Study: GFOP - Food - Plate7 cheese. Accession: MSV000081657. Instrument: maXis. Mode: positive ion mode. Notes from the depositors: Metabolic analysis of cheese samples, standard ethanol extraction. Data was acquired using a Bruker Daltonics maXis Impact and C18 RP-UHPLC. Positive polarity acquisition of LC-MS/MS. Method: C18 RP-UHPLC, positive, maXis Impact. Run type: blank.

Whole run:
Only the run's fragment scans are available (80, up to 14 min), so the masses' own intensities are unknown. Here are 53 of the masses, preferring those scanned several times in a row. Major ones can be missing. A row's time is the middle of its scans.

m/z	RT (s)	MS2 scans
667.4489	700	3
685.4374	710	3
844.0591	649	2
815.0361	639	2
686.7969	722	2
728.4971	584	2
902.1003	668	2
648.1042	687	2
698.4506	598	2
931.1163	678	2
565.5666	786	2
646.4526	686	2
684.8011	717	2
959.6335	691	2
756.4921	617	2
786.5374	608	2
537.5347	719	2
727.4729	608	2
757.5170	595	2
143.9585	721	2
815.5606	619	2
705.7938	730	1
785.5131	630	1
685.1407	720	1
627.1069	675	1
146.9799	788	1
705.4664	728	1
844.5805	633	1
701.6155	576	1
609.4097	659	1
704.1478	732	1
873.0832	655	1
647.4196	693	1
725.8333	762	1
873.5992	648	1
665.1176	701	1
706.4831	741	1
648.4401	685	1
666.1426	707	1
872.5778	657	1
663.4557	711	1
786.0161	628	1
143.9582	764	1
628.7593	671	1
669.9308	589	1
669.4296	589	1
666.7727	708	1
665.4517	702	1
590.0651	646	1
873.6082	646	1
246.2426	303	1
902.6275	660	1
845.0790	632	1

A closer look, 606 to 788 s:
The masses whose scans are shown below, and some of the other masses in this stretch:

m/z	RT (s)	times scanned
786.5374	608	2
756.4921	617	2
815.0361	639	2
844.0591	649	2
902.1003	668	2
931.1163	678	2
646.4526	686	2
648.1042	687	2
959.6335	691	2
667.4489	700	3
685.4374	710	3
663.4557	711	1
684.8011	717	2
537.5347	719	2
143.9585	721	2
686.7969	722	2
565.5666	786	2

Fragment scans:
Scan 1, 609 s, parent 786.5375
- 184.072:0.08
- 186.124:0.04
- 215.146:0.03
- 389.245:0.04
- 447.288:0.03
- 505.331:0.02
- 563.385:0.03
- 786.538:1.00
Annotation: Best ion formula, uncertain: C46H77NO7P+. A better scan would help confirm this.
Peaks: 786.538 = C46H77NO7P+ (precursor) | 563.385 = C33H56O5P+

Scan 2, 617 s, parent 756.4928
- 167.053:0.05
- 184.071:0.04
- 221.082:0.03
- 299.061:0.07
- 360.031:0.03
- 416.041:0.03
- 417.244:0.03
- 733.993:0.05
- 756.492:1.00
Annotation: Best ion formula, uncertain: C44H71NO7P+. A better scan would help confirm this.

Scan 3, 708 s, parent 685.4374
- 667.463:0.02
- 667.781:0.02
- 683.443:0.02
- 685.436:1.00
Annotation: Best ion formula, uncertain: C42H63NaO4P+. This ion alone may not settle the call.

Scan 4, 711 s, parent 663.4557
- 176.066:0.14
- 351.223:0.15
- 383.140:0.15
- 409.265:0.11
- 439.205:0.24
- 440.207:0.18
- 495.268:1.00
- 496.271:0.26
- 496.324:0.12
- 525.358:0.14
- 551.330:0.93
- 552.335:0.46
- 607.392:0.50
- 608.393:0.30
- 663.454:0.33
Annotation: Putatively Tris(2,4-di-tert-butylphenyl)phosphate (C42H63O4P, [M+H]+): CC(C)(C)c1ccc(OP(=O)(Oc2ccc(C(C)(C)C)cc2C(C)(C)C)Oc2ccc(C(C)(C)C)cc2C(C)(C)C)c(C(C)(C)C)c1.
Peaks: 663.454 = C42H64O4P+ (precursor) | 607.392 = C38H56O4P+ | 551.330 = C34H48O4P+ | 495.268 = C30H40O4P+ | 439.205 = C26H32O4P+ | 383.140 = C22H24O4P+

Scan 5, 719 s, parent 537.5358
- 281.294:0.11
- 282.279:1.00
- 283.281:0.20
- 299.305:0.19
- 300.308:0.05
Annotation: Tentatively N-[2-(hexadecanoylamino)ethyl]hexadecanamide, CCCCCCCCCCCCCCCC(=O)NCCNC(=O)CCCCCCCCCCCCCCC or a related isomer (C34H68N2O2, [M+H]+).
Peaks: 299.305 = C18H39N2O+ | 282.279 = C18H36NO+ | 281.294 = C18H37N2+

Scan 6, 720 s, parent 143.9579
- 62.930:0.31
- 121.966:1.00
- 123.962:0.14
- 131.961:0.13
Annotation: Reads as inorganic or metal-containing ion.

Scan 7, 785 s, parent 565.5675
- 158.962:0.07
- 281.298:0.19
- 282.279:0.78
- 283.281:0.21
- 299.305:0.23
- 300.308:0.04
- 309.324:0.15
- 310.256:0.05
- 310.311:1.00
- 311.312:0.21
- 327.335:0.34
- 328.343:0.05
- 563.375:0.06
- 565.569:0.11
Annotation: Tentatively N-[2-(hexadecanoylamino)ethyl]octadecanamide, CCCCCCCCCCCCCCCCCC(=O)NCCNC(=O)CCCCCCCCCCCCCCC or a related isomer (C36H72N2O2, [M+H]+). A better scan would help confirm this.
Peaks: 565.569 = C36H73N2O2+ (precursor) | 310.311 = C20H40NO+ | 309.324 = C20H41N2+ | 299.305 = C18H39N2O+ | 282.279 = C18H36NO+

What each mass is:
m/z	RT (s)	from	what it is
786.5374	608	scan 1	tentatively C46H77NO7P+
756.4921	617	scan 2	tentatively C44H71NO7P+
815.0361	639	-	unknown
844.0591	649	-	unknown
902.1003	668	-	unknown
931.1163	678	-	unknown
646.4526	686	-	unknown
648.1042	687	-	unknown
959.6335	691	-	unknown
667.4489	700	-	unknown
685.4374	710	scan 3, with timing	probably [M+Na]+ of the molecule that gives 663.4557 (putatively Tris(2,4-di-tert-butylphenyl)phosphate), usually a lab contaminant
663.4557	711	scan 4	putatively Tris(2,4-di-tert-butylphenyl)phosphate, C42H63O4P [M+H]+, usually a lab contaminant
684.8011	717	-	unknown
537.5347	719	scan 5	tentatively N-[2-(hexadecanoylamino)ethyl]hexadecanamide or an isomer, C34H68N2O2 [M+H]+, usually a lab contaminant
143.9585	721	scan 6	probably an inorganic or metal-containing ion
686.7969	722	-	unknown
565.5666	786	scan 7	tentatively N-[2-(hexadecanoylamino)ethyl]octadecanamide or an isomer, C36H72N2O2 [M+H]+, usually a lab contaminant

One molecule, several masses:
- At 711 s, 2 masses probably come from one molecule, putatively Tris(2,4-di-tert-butylphenyl)phosphate (C42H63O4P), usually a lab contaminant: 663.4557 [M+H]+ and 685.4374 [M+Na]+.